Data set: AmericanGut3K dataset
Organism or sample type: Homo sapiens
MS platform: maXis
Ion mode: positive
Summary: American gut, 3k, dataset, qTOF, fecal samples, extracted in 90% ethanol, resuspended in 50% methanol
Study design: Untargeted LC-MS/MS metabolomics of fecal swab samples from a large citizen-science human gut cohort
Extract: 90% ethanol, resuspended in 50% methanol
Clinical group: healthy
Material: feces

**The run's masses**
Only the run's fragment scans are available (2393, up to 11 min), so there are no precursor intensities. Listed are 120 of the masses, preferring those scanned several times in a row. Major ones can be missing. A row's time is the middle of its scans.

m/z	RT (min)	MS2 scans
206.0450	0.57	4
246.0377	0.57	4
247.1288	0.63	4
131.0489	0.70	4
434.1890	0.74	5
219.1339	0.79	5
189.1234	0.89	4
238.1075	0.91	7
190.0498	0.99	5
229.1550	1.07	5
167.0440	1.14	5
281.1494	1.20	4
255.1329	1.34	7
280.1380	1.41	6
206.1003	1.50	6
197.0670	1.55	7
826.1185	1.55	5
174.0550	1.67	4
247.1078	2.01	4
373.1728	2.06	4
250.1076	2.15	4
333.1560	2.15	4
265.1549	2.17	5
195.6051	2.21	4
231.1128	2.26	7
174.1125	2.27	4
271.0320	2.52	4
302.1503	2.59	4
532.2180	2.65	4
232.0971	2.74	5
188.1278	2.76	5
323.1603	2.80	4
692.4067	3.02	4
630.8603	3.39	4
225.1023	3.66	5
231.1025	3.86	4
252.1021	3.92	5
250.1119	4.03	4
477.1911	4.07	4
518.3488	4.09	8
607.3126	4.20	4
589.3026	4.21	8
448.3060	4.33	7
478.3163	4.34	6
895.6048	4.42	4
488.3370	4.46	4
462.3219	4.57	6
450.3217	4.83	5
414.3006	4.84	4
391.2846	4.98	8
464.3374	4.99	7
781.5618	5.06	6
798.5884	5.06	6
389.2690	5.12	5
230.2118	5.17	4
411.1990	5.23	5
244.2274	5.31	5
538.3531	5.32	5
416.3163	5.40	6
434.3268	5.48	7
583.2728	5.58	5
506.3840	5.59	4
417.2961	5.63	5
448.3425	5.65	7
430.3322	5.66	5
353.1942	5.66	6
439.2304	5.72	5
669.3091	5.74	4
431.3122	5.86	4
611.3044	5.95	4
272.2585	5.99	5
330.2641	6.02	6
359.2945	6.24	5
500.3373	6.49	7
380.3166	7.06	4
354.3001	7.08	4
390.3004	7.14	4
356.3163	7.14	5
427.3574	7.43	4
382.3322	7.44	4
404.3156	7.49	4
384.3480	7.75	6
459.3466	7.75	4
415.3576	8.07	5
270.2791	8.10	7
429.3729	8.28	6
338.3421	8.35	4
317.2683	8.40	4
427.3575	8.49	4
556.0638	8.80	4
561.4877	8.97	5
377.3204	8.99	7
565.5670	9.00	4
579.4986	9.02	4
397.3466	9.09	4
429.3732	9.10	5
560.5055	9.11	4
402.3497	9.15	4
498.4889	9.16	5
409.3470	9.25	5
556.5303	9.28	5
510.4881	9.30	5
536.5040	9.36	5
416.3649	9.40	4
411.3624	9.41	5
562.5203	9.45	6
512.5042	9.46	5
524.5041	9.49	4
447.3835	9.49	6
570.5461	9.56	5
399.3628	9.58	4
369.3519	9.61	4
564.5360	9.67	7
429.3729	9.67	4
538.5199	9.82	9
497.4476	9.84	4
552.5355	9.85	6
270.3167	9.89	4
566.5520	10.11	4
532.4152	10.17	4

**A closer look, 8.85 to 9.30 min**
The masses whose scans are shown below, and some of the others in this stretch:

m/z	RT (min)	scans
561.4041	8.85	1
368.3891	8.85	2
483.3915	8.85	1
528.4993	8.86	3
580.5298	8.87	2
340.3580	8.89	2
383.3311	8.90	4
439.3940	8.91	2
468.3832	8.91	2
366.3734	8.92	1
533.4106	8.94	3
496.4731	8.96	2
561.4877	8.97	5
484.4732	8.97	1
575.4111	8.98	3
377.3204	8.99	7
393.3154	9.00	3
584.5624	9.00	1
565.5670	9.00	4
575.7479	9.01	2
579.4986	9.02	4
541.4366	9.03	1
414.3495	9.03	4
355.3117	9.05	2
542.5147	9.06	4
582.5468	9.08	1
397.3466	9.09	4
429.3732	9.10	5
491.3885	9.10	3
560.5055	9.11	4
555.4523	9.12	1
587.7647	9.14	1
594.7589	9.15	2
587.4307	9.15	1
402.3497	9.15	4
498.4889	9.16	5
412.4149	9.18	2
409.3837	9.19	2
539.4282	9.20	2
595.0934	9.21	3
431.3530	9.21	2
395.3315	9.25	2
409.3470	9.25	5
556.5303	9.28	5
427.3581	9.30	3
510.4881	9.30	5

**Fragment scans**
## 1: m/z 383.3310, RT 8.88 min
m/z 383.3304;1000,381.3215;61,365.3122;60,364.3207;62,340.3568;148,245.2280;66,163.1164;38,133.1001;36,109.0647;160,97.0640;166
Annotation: Tentative composition C27H43O+.

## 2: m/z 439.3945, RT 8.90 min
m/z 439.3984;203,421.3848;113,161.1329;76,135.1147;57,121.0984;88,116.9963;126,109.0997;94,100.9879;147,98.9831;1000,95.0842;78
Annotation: Tentative composition C31H51O+. This scan alone may not settle the call. Some main peaks are unassigned, so the spectrum may be mixed.

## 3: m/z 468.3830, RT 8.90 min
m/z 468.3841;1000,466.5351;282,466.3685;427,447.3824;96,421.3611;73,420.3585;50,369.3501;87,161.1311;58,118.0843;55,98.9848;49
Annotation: No confident match or formula.

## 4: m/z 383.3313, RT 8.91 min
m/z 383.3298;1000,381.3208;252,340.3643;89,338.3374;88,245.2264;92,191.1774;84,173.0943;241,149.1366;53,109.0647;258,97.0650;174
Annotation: Tentative composition C27H43O+.

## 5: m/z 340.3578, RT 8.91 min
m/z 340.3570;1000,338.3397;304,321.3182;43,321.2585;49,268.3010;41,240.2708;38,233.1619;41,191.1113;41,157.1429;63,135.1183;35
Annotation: Tentative composition C22H46NO+.

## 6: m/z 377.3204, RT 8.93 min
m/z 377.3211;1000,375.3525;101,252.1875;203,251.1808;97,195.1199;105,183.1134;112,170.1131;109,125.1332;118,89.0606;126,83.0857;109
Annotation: Ion formula C28H41+; adduct and structure open. This scan alone may not settle the call.

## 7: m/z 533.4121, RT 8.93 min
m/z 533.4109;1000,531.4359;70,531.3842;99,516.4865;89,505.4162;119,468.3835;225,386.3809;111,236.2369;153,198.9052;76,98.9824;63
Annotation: Mass differences fit CO to 505.4162.

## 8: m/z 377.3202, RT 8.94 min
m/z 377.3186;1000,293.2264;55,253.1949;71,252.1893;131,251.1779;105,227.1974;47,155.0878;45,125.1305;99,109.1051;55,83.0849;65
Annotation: Small ions: 83.0849 C6H11+.

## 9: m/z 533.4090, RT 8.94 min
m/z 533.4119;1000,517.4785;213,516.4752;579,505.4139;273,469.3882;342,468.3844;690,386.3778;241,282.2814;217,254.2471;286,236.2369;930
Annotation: Mass differences fit CO to 505.4139.

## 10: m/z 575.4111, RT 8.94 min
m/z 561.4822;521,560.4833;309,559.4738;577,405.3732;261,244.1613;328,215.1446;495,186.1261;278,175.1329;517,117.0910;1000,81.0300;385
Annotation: Small ions: 117.0910 C6H13O2+.

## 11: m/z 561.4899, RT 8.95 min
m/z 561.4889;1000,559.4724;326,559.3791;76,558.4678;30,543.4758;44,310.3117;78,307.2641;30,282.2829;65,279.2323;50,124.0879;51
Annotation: Tentative composition C36H65O4+. This scan alone may not settle the call.

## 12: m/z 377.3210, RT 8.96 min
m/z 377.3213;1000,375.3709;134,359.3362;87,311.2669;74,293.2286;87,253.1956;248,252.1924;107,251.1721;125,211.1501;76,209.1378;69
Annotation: C28H41+; most likely C28H44O2 as [M+H-2H2O]+. No structure assigned.

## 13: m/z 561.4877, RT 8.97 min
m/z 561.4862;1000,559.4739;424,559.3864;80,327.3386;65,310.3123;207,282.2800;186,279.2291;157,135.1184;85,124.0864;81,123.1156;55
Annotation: Tentative composition C36H65O4+.

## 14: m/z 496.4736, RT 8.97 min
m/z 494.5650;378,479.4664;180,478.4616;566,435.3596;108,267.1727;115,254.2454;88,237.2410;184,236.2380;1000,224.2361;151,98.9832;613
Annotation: Ion formula C31H62NO3+; adduct and structure open.

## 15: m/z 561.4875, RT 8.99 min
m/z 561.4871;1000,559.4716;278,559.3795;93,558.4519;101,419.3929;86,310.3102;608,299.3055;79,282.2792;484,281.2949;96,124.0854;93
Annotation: Tentative composition C36H65O4+. This scan alone may not settle the call.

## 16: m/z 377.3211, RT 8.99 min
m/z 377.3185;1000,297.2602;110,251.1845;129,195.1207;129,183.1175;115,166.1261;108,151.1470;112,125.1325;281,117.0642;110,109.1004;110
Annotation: Ion formula C28H41+; adduct and structure open. This scan alone may not settle the call.

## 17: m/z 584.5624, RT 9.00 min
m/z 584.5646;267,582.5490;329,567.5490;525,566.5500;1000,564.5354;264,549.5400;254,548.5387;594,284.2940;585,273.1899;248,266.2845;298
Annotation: Ion formula C36H74NO4+; adduct and structure open. Estimated probability 0.97. Class: Sphingolipids.
Peaks:
584.5646 C36H74NO4+ (precursor)
566.5500 C36H72NO3+
548.5387 C36H70NO2+
284.2940 C18H38NO+
266.2845 C18H36N+

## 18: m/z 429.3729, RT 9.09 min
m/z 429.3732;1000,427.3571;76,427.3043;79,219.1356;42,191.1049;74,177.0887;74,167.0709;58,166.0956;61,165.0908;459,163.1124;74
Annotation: Ion formula C29H49O2+; adduct and structure open. This scan alone may not settle the call. Estimated probability 0.97.
Peaks:
429.3732 C29H49O2+ (precursor)
165.0908 C10H13O2+
163.1124 C11H15O+

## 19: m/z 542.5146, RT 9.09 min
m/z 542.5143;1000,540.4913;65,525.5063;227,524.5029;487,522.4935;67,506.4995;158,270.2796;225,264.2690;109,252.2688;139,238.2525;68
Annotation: C33H68NO4+; most likely C33H67NO4 as [M+H]+. No structure assigned. Estimated probability 0.86. Class: Sphingolipids.
Peaks:
542.5143 C33H68NO4+ (precursor)
524.5029 C33H66NO3+
270.2796 C17H36NO+
264.2690 C18H34N+
252.2688 C17H34N+
238.2525 C16H32N+

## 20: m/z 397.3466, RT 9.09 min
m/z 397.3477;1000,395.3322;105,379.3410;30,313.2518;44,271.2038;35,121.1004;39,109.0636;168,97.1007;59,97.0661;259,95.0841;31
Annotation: Tentative composition C28H45O+.

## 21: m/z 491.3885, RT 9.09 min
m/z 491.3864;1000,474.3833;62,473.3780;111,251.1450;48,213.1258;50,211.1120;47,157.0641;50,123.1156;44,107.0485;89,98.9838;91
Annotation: Tentative composition C34H51O2+.

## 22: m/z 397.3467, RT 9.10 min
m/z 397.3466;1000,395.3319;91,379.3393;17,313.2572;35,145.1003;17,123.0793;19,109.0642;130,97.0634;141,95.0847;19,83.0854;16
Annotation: C28H45O+; most likely C28H44O as [M+H]+. No structure assigned.

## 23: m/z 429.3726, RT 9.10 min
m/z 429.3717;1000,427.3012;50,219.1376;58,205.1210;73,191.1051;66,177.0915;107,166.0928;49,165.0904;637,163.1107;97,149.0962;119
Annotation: Ion formula C29H49O2+; adduct and structure open. Estimated probability 0.98. Class: Prenol lipids.
Ranked candidates for C29H48O2 [M+H]+:
Cc1c(C)c2c(c(C)c1O)CCC(C)(C=CCC(C)CCCC(C)CCCC(C)C)O2 (26%)
not listed (74%)
Peaks:
429.3717 C29H49O2+ (precursor)
219.1376 C14H19O2+
205.1210 C13H17O2+
177.0915 C11H13O2+
165.0904 C10H13O2+
163.1107 C11H15O+
149.0962 C10H13O+

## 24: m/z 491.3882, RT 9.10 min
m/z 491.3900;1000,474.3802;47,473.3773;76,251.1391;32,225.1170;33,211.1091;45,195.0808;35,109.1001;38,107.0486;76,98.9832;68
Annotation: Mass differences fit H2O to 473.3773. Small ions: 107.0486 C7H7O+.

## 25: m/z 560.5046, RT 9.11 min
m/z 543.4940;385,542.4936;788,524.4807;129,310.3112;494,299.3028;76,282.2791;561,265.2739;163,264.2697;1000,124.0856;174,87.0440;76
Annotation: Ion formula C36H66NO3+; adduct and structure open.

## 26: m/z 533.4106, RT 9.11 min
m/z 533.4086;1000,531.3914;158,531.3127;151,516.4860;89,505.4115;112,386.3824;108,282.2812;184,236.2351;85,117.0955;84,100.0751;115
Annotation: Small ions: 100.0751 C5H10NO+.

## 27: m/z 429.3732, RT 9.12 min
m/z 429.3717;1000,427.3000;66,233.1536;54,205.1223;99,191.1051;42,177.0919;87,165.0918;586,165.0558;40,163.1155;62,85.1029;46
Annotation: Ion formula C29H49O2+; adduct and structure open. This scan alone may not settle the call.

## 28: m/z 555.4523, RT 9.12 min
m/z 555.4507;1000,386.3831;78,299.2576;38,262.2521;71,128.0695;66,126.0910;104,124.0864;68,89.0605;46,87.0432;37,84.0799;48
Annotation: Small ions: 126.0910 C7H12NO+, 124.0864 C6H10N3+.

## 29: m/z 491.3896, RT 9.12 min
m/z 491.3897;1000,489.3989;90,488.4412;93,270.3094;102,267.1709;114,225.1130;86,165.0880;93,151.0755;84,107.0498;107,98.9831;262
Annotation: Small ions: 151.0755 C9H11O2+.

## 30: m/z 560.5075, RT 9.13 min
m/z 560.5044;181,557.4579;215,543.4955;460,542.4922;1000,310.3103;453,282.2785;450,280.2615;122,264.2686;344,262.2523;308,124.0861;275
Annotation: Small ions: 124.0861 C6H10N3+.

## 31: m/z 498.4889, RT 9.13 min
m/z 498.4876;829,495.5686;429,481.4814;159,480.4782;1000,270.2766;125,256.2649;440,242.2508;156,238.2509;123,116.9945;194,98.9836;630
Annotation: Ion formula C31H64NO3+; adduct and structure open. This scan alone may not settle the call.

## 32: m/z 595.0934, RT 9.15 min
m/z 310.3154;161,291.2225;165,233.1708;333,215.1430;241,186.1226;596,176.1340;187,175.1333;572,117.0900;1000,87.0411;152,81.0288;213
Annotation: No annotation.

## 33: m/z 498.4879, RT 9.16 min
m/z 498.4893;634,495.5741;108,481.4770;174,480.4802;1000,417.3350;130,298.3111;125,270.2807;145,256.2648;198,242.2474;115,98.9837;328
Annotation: Ion formula C31H64NO3+; adduct and structure open. This scan alone may not settle the call.

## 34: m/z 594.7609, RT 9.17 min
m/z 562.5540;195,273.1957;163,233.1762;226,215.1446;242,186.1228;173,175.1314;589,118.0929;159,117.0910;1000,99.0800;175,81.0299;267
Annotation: Small ions: 117.0910 C6H13O2+, 99.0800 C6H11O+.

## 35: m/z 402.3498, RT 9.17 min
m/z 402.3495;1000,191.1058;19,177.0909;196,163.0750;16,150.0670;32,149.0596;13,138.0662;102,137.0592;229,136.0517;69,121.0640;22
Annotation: Small ions: 138.0662 C6H8N3O+, 121.0640 C8H9O+.

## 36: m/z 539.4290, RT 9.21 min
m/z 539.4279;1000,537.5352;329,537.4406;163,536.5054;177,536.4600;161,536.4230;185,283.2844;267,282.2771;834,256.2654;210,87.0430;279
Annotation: Tentative composition C30H60NaO6+. Another ion of the same compound would help confirm this. Some main peaks are unassigned, so the spectrum may be mixed.

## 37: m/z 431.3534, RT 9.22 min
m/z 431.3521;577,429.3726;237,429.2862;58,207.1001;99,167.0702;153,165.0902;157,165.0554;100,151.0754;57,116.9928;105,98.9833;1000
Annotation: Ion formula C28H47O3+; adduct and structure open. This scan alone may not settle the call. Some main peaks are unassigned, so the spectrum may be mixed.

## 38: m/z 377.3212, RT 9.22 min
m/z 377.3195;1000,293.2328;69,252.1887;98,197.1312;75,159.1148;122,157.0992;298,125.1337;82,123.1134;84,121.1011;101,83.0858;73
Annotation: Tentative composition C28H41+. This scan alone may not settle the call.

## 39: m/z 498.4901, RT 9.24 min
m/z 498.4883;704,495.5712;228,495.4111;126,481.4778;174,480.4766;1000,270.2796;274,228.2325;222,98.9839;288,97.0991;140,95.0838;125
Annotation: C31H64NO3+; most likely C31H63NO3 as [M+H]+. No structure assigned.

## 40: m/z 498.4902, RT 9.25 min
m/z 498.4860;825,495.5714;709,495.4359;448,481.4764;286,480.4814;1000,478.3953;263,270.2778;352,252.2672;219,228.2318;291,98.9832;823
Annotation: Ion formula C31H64NO3+; adduct and structure open. This scan alone may not settle the call.

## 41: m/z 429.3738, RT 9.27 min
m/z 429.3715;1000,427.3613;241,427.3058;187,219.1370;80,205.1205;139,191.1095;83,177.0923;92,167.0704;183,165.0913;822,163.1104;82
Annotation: Ion formula C29H49O2+; adduct and structure open. This scan alone may not settle the call.

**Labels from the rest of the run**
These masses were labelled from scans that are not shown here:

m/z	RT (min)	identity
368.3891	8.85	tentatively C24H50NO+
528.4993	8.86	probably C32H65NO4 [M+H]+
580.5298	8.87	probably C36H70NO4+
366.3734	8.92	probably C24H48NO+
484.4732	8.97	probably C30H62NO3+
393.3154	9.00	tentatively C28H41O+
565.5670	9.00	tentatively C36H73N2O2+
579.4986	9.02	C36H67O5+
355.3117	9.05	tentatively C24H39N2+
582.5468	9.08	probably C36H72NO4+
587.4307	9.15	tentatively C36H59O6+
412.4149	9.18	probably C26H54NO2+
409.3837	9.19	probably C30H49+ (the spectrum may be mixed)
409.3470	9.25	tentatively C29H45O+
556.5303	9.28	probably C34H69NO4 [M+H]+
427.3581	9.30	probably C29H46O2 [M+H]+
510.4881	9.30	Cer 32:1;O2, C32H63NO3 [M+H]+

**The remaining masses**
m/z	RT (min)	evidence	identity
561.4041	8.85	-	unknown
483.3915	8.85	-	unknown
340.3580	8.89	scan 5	tentatively C22H46NO+
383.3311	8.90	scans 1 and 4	tentatively C27H43O+
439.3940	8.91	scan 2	tentatively C31H51O+ (the spectrum may be mixed)
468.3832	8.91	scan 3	unknown
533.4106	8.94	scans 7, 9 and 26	unknown
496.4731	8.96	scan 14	probably C31H62NO3+
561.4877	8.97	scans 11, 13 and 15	tentatively C36H65O4+
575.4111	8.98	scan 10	unknown
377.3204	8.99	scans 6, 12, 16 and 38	probably C28H44O2 [M+H-2H2O]+
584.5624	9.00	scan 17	C36H74NO4+
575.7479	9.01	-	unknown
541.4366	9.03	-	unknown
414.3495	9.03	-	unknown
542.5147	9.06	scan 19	probably C33H67NO4 [M+H]+
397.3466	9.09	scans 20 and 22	probably C28H44O [M+H]+
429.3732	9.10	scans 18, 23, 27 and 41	probably C29H49O2+
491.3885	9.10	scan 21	tentatively C34H51O2+
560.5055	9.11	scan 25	probably C36H66NO3+
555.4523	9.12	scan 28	unknown
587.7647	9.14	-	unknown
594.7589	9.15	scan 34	unknown
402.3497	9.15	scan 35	unknown
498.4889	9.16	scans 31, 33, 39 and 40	probably C31H63NO3 [M+H]+
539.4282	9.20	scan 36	tentatively C30H60NaO6+ (the spectrum may be mixed)
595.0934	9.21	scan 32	unknown
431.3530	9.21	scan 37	probably C28H47O3+ (the spectrum may be mixed)
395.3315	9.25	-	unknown